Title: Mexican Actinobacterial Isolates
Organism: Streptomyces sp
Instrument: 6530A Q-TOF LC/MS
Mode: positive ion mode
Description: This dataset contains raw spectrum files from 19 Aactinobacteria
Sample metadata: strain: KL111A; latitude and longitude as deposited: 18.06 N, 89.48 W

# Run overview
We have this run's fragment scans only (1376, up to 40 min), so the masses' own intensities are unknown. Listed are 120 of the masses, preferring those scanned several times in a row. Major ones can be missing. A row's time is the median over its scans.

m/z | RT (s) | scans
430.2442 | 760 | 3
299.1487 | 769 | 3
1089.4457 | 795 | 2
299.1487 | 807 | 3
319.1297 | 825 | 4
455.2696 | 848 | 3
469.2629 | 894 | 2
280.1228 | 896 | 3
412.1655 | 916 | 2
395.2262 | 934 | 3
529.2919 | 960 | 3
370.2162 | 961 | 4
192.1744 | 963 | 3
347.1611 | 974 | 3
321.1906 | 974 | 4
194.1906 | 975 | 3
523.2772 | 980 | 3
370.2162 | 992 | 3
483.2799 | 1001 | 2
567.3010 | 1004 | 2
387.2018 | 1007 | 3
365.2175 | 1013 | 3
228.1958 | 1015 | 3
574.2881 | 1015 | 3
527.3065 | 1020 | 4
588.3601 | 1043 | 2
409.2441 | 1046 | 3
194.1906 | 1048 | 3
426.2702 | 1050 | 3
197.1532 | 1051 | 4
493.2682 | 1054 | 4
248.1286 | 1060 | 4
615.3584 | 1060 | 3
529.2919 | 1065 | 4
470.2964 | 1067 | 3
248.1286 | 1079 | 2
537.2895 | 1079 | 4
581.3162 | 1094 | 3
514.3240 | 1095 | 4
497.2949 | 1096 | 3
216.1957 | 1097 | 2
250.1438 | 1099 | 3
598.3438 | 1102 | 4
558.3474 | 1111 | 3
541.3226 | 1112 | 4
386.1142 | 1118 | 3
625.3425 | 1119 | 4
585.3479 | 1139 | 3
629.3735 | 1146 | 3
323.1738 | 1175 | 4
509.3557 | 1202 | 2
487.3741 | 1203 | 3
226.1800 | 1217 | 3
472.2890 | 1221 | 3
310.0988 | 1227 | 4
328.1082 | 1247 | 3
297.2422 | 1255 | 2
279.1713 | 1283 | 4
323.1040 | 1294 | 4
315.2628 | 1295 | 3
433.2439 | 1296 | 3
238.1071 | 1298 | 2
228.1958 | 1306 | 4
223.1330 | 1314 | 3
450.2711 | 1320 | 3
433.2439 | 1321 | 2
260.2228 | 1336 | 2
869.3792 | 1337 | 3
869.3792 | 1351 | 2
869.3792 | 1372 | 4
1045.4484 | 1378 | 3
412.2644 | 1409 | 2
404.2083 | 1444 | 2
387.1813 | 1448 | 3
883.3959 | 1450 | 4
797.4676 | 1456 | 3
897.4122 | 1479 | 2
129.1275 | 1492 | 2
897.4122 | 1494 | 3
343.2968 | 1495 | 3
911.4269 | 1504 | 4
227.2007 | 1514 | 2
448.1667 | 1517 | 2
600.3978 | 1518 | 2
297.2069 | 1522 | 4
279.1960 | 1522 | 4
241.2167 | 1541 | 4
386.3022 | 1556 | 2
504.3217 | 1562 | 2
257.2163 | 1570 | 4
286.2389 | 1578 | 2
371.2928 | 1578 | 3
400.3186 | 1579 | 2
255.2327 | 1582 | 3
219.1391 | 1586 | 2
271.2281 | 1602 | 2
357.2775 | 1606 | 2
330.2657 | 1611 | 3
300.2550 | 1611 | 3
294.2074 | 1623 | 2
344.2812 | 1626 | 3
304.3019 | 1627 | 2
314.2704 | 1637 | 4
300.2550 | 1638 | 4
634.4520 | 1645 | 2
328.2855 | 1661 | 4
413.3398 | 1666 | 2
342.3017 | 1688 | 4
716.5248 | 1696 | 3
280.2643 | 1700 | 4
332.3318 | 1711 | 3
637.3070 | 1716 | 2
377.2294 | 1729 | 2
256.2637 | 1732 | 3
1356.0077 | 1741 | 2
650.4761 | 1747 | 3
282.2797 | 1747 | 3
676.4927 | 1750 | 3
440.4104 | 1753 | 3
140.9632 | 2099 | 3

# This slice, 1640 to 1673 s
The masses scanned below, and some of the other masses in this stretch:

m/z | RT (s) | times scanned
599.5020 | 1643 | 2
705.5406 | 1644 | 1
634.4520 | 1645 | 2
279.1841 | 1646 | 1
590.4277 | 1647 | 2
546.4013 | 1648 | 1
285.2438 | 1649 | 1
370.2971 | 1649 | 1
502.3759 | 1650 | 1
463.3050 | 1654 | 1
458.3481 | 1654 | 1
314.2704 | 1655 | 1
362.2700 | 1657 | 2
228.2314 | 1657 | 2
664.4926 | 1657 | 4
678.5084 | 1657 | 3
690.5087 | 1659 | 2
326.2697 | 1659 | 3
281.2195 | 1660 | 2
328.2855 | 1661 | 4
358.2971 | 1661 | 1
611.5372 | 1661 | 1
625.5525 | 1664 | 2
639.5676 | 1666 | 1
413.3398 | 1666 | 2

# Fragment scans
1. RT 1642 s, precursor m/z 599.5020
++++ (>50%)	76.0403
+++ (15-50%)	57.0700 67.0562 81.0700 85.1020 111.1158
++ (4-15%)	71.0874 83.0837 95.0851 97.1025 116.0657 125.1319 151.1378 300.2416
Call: A weak lead: FA 15:0 amide of glycine, C17H33NO3, [2M+H]+. Another ion of the same compound would help confirm this. Confidence 0.55.
Fragment ions: m/z 57.0700 C4H9+ | m/z 76.0403 C2H6NO2+ | m/z 81.0700 C6H9+ | m/z 83.0837 C6H11+ | m/z 85.1020 C6H13+ | m/z 95.0851 C7H11+ | m/z 97.1025 C7H13+ | m/z 111.1158 C8H15+ | m/z 125.1319 C9H17+

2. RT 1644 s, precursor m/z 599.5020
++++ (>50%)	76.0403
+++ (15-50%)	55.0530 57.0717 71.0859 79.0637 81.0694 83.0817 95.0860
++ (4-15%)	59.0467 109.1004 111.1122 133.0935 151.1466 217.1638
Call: A weak lead: FA 15:0 amide of glycine, C17H33NO3, [2M+H]+. Another ion of the same compound would help confirm this. Confidence 0.54.
Fragment ions: m/z 55.0530 C4H7+ | m/z 71.0859 C5H11+ | m/z 76.0403 C2H6NO2+ | m/z 81.0694 C6H9+ | m/z 95.0860 C7H11+ | m/z 109.1004 C8H13+ | m/z 151.1466 C11H19+

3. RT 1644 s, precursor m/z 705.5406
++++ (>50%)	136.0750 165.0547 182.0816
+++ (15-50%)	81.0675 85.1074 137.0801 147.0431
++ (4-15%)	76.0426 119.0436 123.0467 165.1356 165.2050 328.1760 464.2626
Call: Ranked ion formulas (unconfirmed): C39H74N2NaO7+, score 0.09. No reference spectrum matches.

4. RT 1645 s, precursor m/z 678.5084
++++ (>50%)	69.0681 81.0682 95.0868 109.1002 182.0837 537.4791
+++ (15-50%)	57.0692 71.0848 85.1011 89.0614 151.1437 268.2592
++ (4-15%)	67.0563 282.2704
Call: phosphatidylethanolamine; PE 31:0; C36H72NO8P; [M+H]+.
Fragment ions: m/z 57.0692 C4H9+ | m/z 69.0681 C5H9+ | m/z 71.0848 C5H11+ | m/z 81.0682 C6H9+ | m/z 85.1011 C6H13+ | m/z 95.0868 C7H11+ | m/z 109.1002 C8H13+

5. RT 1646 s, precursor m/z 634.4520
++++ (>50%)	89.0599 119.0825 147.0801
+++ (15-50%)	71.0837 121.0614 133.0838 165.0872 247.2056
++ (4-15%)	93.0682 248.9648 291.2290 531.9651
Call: Tentatively Nonoxynol-9, CCCCCCCCCc1ccc(OCCOCCOCCOCCOCCOCCOCCOCCOCCO)cc1 (C33H60O10, [M+NH4]+). A better scan would help confirm this. Confidence 0.66.
Fragment ions: m/z 71.0837 C5H11+ | m/z 89.0599 C4H9O2+ | m/z 93.0682 C7H9+ | m/z 133.0838 C6H13O3+ | m/z 147.0801 C10H11O+ | m/z 247.2056 C17H27O+ | m/z 291.2290 C19H31O2+
Candidates for C33H60O10 [M+NH4]+, with the chance of each: Nonoxynol-9, CCCCCCCCCc1ccc(OCCOCCOCCOCCOCCOCCOCCOCCOCCO)cc1 0.66 | not listed 0.34

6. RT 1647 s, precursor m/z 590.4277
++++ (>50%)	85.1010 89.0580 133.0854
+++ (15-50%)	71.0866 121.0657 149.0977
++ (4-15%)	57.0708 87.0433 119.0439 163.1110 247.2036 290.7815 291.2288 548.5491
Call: Tentatively CCCCCCCCCc1ccc(OCCOCCOCCOCCOCCOCCOCCOCCO)cc1 or a related isomer (C31H56O9, [M+NH4]+). Confidence 0.52.
Fragment ions: m/z 57.0708 C4H9+ | m/z 71.0866 C5H11+ | m/z 85.1010 C6H13+ | m/z 87.0433 C4H7O2+ | m/z 121.0657 C8H9O+ | m/z 163.1110 C11H15O+ | m/z 247.2036 C17H27O+ | m/z 291.2288 C19H31O2+
Candidates for C31H56O9 [M+NH4]+, with the chance of each: CCCCCCCCCc1ccc(OCCOCCOCCOCCOCCOCCOCCOCCO)cc1 0.42 | CCCCCCC(C)(C)c1ccc(OCCOCCOCCOCCOCCOCCOCCOCCO)cc1 0.07 | CCC(C)CCC(CC)c1ccc(OCCOCCOCCOCCOCCOCCOCCOCCO)cc1 0.03 | not listed 0.48

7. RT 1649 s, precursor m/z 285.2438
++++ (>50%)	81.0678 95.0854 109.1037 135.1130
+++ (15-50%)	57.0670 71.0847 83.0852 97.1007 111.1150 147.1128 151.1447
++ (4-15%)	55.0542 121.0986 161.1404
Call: Likely formula C17H32O3 ([M+H]+, ion C17H33O3+). Confidence 0.87.
Fragment ions: m/z 55.0542 C4H7+ | m/z 71.0847 C5H11+ | m/z 81.0678 C6H9+ | m/z 83.0852 C6H11+ | m/z 95.0854 C7H11+ | m/z 97.1007 C7H13+ | m/z 111.1150 C8H15+

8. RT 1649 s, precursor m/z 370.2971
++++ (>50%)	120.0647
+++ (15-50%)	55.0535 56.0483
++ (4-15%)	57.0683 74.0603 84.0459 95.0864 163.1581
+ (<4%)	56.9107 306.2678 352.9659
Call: The ion is C21H40NO4+. Confidence 1.00.
Fragment ions: m/z 55.0535 C4H7+ | m/z 56.0483 C3H6N+ | m/z 57.0683 C4H9+ | m/z 74.0603 C3H8NO+ | m/z 84.0459 C4H6NO+ | m/z 95.0864 C7H11+ | m/z 120.0647 C4H10NO3+

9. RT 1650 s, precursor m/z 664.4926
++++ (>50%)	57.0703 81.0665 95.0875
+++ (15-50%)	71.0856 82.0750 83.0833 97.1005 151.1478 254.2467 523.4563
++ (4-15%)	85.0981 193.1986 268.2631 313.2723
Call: The ion is C35H71NO8P+. Confidence 1.00. Likely class: Glycerophospholipids.
Fragment ions: m/z 57.0703 C4H9+ | m/z 71.0856 C5H11+ | m/z 97.1005 C7H13+ | m/z 151.1478 C11H19+ | m/z 254.2467 C16H32NO+ | m/z 268.2631 C17H34NO+ | m/z 313.2723 C19H37O3+

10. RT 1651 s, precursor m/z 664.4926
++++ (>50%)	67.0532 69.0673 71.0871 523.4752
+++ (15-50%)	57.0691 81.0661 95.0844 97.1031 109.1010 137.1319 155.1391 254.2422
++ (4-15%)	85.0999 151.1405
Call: phosphatidylethanolamine; PE 30:0; C35H70NO8P; [M+H]+.
Fragment ions: m/z 57.0691 C4H9+ | m/z 67.0532 C5H7+ | m/z 71.0871 C5H11+ | m/z 85.0999 C6H13+ | m/z 95.0844 C7H11+ | m/z 109.1010 C8H13+ | m/z 137.1319 C10H17+ | m/z 523.4752 C33H63O4+

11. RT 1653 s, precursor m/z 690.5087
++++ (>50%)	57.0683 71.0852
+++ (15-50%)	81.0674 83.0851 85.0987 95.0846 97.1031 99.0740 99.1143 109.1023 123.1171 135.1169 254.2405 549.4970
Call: The ion is C37H73NO8P+. Confidence 1.00.
Fragment ions: m/z 57.0683 C4H9+ | m/z 71.0852 C5H11+ | m/z 83.0851 C6H11+ | m/z 95.0846 C7H11+ | m/z 109.1023 C8H13+ | m/z 123.1171 C9H15+ | m/z 135.1169 C10H15+ | m/z 549.4970 C32H70O4P+

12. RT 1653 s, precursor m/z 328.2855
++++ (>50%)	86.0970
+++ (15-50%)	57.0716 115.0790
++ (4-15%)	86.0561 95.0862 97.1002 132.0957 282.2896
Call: The ion is C19H38NO3+. Confidence 0.98.
Fragment ions: m/z 57.0716 C4H9+ | m/z 86.0970 C5H12N+ | m/z 95.0862 C7H11+ | m/z 97.1002 C7H13+

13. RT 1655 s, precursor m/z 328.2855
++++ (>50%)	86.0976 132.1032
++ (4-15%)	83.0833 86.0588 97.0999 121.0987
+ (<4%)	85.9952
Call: Tentatively 4-methyl-2-(tridecanoylamino)pentanoic acid, CCCCCCCCCCCCC(=O)NC(CC(C)C)C(=O)O or a related isomer (C19H37NO3, [M+H]+). This structure is predicted, not taken from a compound database. Confidence 0.55.
Fragment ions: m/z 86.0588 C4H8NO+ | m/z 86.0976 C5H12N+ | m/z 97.0999 C7H13+ | m/z 132.1032 C6H14NO2+

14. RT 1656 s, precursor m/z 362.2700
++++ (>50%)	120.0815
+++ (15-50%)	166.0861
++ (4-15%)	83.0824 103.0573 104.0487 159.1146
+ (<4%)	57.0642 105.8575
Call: Tentatively methyl (2S)-2-(dodecanoylamino)-3-phenylpropanoate, CCCCCCCCCCCC(=O)NC(Cc1ccccc1)C(=O)OC or a related isomer (C22H35NO3, [M+H]+). Confidence 0.51. Likely class: Carboxylic acids and derivatives.
Fragment ions: m/z 104.0487 C7H6N+ | m/z 120.0815 C8H10N+ | m/z 159.1146 C12H15+ | m/z 166.0861 C9H12NO2+

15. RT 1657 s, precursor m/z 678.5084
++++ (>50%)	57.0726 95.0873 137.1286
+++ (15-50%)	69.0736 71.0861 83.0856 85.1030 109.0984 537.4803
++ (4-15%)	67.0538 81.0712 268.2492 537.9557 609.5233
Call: The ion is C36H73NO8P+. A better scan would help confirm this. Some main peaks are unassigned, so the spectrum may be mixed.

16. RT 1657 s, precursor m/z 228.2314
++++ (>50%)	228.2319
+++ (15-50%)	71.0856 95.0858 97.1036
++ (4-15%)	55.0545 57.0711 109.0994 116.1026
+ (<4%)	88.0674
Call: Best ion formula, uncertain: C14H30NO+. Confidence 0.81.
Fragment ions: m/z 55.0545 C4H7+ | m/z 57.0711 C4H9+ | m/z 71.0856 C5H11+ | m/z 95.0858 C7H11+ | m/z 109.0994 C8H13+ | m/z 228.2319 C14H30NO+ (precursor)

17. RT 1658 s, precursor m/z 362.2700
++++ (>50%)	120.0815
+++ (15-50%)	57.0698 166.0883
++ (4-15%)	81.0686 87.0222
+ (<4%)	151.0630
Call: Tentatively methyl (2S)-2-(dodecanoylamino)-3-phenylpropanoate, CCCCCCCCCCCC(=O)NC(Cc1ccccc1)C(=O)OC or a related isomer (C22H35NO3, [M+H]+). Confidence 0.52.
Fragment ions: m/z 57.0698 C4H9+ | m/z 81.0686 C6H9+ | m/z 120.0815 C8H10N+

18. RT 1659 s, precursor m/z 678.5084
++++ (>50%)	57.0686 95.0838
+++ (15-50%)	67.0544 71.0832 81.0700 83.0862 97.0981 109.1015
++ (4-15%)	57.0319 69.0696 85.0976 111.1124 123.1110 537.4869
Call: The ion is C36H73NO8P+. Confidence 1.00.
Fragment ions: m/z 57.0319 C3H5O+ | m/z 57.0686 C4H9+ | m/z 67.0544 C5H7+ | m/z 69.0696 C5H9+ | m/z 81.0700 C6H9+ | m/z 83.0862 C6H11+ | m/z 95.0838 C7H11+ | m/z 109.1015 C8H13+ | m/z 537.4869 C34H65O4+

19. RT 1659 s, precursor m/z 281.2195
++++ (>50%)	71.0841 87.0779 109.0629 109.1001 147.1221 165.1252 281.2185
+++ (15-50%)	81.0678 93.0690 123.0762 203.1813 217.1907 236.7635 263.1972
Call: Fragments with one fitting formula: 71.0841 C5H11+. Formula: undetermined. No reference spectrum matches.

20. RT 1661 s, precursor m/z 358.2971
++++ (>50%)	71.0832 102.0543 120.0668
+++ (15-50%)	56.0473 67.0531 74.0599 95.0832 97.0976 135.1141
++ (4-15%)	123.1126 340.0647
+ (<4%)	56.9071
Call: Fragments with one fitting formula: 102.0543 C4H8NO2+, 74.0599 C3H8NO+. Formula: undetermined. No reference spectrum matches.

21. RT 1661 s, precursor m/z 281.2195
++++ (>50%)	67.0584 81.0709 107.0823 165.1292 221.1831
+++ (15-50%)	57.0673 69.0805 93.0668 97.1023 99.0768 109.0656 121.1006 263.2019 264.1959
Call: Fragments with one fitting formula: 97.1023 C7H13+, 81.0709 C6H9+. Formula: undetermined. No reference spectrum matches.

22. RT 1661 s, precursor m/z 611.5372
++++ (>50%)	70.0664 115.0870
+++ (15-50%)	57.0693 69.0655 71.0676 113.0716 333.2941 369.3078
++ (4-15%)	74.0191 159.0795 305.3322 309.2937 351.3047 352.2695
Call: Best ion formula, uncertain: C36H71N2O5+. Confidence 0.65.
Fragment ions: m/z 57.0693 C4H9+ | m/z 70.0664 C4H8N+ | m/z 113.0716 C5H9N2O+ | m/z 115.0870 C5H11N2O+ | m/z 159.0795 C11H11O+ | m/z 369.3078 C21H41N2O3+
Candidates for C36H70N2O5 [M+H]+, with the chance of each: 5-amino-2-(9-undecanoyloxyicosanoylamino)pentanoic acid, CCCCCCCCCCCC(CCCCCCCC(=O)NC(CCCN)C(=O)O)OC(=O)CCCCCCCCCC 0.05 | 5-amino-2-(9-decanoyloxyhenicosanoylamino)pentanoic acid, CCCCCCCCCCCCC(CCCCCCCC(=O)NC(CCCN)C(=O)O)OC(=O)CCCCCCCCC 0.05 | 5-amino-2-(9-dodecanoyloxynonadecanoylamino)pentanoic acid, CCCCCCCCCCCC(=O)OC(CCCCCCCCCC)CCCCCCCC(=O)NC(CCCN)C(=O)O 0.04 | 5-amino-2-(7-henicosanoyloxydecanoylamino)pentanoic acid, CCCCCCCCCCCCCCCCCCCCC(=O)OC(CCC)CCCCCC(=O)NC(CCCN)C(=O)O 0.04 | 5-amino-2-(9-tridecanoyloxyoctadecanoylamino)pentanoic acid, CCCCCCCCCCCCC(=O)OC(CCCCCCCCC)CCCCCCCC(=O)NC(CCCN)C(=O)O 0.03 | not listed 0.79

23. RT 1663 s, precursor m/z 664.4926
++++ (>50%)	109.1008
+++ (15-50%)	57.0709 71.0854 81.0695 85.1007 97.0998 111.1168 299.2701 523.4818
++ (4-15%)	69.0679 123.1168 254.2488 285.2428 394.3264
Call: Likely the lipid PE 30:0 (C35H70NO8P, [M+H]+). Confidence 0.78.
Fragment ions: m/z 57.0709 C4H9+ | m/z 69.0679 C5H9+ | m/z 71.0854 C5H11+ | m/z 81.0695 C6H9+ | m/z 85.1007 C6H13+ | m/z 97.0998 C7H13+ | m/z 109.1008 C8H13+ | m/z 111.1168 C8H15+ | m/z 123.1168 C9H15+ | m/z 254.2488 C16H32NO+ | m/z 285.2428 C17H33O3+ | m/z 299.2701 C22H35+ | m/z 394.3264 C24H44NO3+

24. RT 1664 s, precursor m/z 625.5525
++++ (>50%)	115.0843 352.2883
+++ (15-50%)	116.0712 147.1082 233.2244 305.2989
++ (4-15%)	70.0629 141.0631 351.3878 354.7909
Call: The ion is C37H73N2O5+. A better scan would help confirm this.

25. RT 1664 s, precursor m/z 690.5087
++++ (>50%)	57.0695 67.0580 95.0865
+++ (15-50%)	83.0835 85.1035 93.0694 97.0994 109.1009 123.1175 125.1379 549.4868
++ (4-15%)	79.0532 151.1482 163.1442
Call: [M+H]+ of PE 32:1, C37H72NO8P (rule-based lipid annotation).
Fragment ions: m/z 57.0695 C4H9+ | m/z 79.0532 C6H7+ | m/z 83.0835 C6H11+ | m/z 93.0694 C7H9+ | m/z 95.0865 C7H11+ | m/z 97.0994 C7H13+ | m/z 109.1009 C8H13+ | m/z 123.1175 C9H15+ | m/z 151.1482 C11H19+ | m/z 549.4868 C35H65O4+

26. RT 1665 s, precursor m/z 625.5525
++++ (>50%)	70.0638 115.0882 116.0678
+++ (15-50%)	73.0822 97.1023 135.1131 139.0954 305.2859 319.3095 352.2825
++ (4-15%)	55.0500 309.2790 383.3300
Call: Likely formula C37H72N2O5 ([M+H]+, ion C37H73N2O5+). Confidence 0.75. Likely class: Carboxylic acids and derivatives.
Fragment ions: m/z 70.0638 C4H8N+ | m/z 97.1023 C7H13+ | m/z 115.0882 C5H11N2O+ | m/z 135.1131 C5H15N2O2+ | m/z 305.2859 C21H37O+ | m/z 309.2790 C20H37O2+ | m/z 319.3095 C21H39N2+ | m/z 352.2825 C21H38NO3+ | m/z 383.3300 C22H43N2O3+
Candidates for C37H72N2O5 [M+H]+, with the chance of each: 5-amino-2-(9-undecanoyloxyhenicosanoylamino)pentanoic acid, CCCCCCCCCCCCC(CCCCCCCC(=O)NC(CCCN)C(=O)O)OC(=O)CCCCCCCCCC 0.11 | 5-amino-2-(9-decanoyloxydocosanoylamino)pentanoic acid, CCCCCCCCCCCCCC(CCCCCCCC(=O)NC(CCCN)C(=O)O)OC(=O)CCCCCCCCC 0.09 | 5-amino-2-(7-docosanoyloxydecanoylamino)pentanoic acid, CCCCCCCCCCCCCCCCCCCCCC(=O)OC(CCC)CCCCCC(=O)NC(CCCN)C(=O)O 0.07 | 5-amino-2-(9-tridecanoyloxynonadecanoylamino)pentanoic acid, CCCCCCCCCCCCC(=O)OC(CCCCCCCCCC)CCCCCCCC(=O)NC(CCCN)C(=O)O 0.06 | 5-amino-2-(9-dodecanoyloxyicosanoylamino)pentanoic acid, CCCCCCCCCCCC(=O)OC(CCCCCCCCCCC)CCCCCCCC(=O)NC(CCCN)C(=O)O 0.06 | not listed 0.61

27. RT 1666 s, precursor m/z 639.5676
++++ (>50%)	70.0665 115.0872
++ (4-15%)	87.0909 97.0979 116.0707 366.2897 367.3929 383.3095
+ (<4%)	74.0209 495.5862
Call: Tentatively 5-amino-2-(7-henicosanoyloxydodecanoylamino)pentanoic acid, CCCCCCCCCCCCCCCCCCCCC(=O)OC(CCCCC)CCCCCC(=O)NC(CCCN)C(=O)O or a related isomer (C38H74N2O5, [M+H]+). Confidence 0.52. Likely class: Carboxylic acids and derivatives.
Fragment ions: m/z 70.0665 C4H8N+ | m/z 87.0909 C4H11N2+ | m/z 115.0872 C5H11N2O+ | m/z 116.0707 C5H10NO2+ | m/z 367.3929 C25H51O+

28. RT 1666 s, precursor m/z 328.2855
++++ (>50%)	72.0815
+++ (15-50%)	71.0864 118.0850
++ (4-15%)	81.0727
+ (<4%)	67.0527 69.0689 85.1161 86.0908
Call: Likely formula C19H37NO3 ([M+H]+, ion C19H38NO3+). Confidence 0.98.
Fragment ions: m/z 71.0864 C5H11+ | m/z 72.0815 C4H10N+ | m/z 118.0850 C5H12NO2+

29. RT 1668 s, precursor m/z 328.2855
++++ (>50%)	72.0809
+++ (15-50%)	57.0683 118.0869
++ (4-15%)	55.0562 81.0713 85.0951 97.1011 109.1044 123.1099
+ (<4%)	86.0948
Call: Likely formula C19H37NO3 ([M+H]+, ion C19H38NO3+). Confidence 0.95.
Fragment ions: m/z 57.0683 C4H9+ | m/z 72.0809 C4H10N+ | m/z 81.0713 C6H9+ | m/z 97.1011 C7H13+ | m/z 118.0869 C5H12NO2+

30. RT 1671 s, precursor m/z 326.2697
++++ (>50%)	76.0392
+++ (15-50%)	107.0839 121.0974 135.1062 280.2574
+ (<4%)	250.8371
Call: The ion is C19H36NO3+. Confidence 0.96. Likely class: Carboxylic acids and derivatives.
Fragment ions: m/z 76.0392 C2H6NO2+ | m/z 107.0839 C8H11+
Candidates for C19H37NO4 [M+H-H2O]+, with the chance of each: 2-(3-hydroxyheptadecanamido)acetic acid, CCCCCCCCCCCCCCC(O)CC(=O)NCC(=O)O 0.28 | not listed 0.72

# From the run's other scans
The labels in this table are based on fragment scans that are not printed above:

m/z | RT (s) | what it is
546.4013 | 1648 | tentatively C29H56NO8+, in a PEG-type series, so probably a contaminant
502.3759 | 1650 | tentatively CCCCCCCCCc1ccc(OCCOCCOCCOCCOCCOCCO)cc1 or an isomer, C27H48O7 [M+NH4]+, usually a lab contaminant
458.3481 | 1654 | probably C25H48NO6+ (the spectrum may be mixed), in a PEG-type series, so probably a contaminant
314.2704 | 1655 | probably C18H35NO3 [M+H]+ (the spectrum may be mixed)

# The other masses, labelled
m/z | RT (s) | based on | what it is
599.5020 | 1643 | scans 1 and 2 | tentatively FA 15:0 amide of glycine, C17H33NO3 [2M+H]+
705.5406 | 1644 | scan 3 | unassigned
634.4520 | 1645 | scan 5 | tentatively Nonoxynol-9, C33H60O10 [M+NH4]+, usually a lab contaminant
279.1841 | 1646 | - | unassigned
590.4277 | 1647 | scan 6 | tentatively CCCCCCCCCc1ccc(OCCOCCOCCOCCOCCOCCOCCOCCO)cc1 or an isomer, C31H56O9 [M+NH4]+, usually a lab contaminant
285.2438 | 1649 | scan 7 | probably C17H32O3 [M+H]+
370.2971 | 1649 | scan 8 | C21H40NO4+
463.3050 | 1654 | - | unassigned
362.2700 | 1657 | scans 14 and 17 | tentatively methyl (2S)-2-(dodecanoylamino)-3-phenylpropanoate or an isomer, C22H35NO3 [M+H]+
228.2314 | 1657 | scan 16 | tentatively C14H30NO+
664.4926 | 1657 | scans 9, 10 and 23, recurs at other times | PE 30:0, C35H70NO8P [M+H]+ (perhaps background, or a peak's tail)
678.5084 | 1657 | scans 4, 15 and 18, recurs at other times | PE 31:0, C36H72NO8P [M+H]+ (perhaps background, or a peak's tail)
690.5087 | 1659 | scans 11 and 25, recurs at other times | PE 32:1, C37H72NO8P [M+H]+ (perhaps background, or a peak's tail)
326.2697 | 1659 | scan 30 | C19H36NO3+
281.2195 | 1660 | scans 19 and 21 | unassigned
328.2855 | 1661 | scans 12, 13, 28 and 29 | tentatively 4-methyl-2-(tridecanoylamino)pentanoic acid or an isomer, C19H37NO3 [M+H]+
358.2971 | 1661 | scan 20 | unassigned
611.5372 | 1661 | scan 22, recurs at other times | tentatively C36H71N2O5+ (perhaps background, or a peak's tail)
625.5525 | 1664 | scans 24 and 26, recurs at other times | probably C37H72N2O5 [M+H]+ (perhaps background, or a peak's tail)
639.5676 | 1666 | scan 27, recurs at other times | tentatively 5-amino-2-(7-henicosanoyloxydodecanoylamino)pentanoic acid or an isomer, C38H74N2O5 [M+H]+ (perhaps background, or a peak's tail)
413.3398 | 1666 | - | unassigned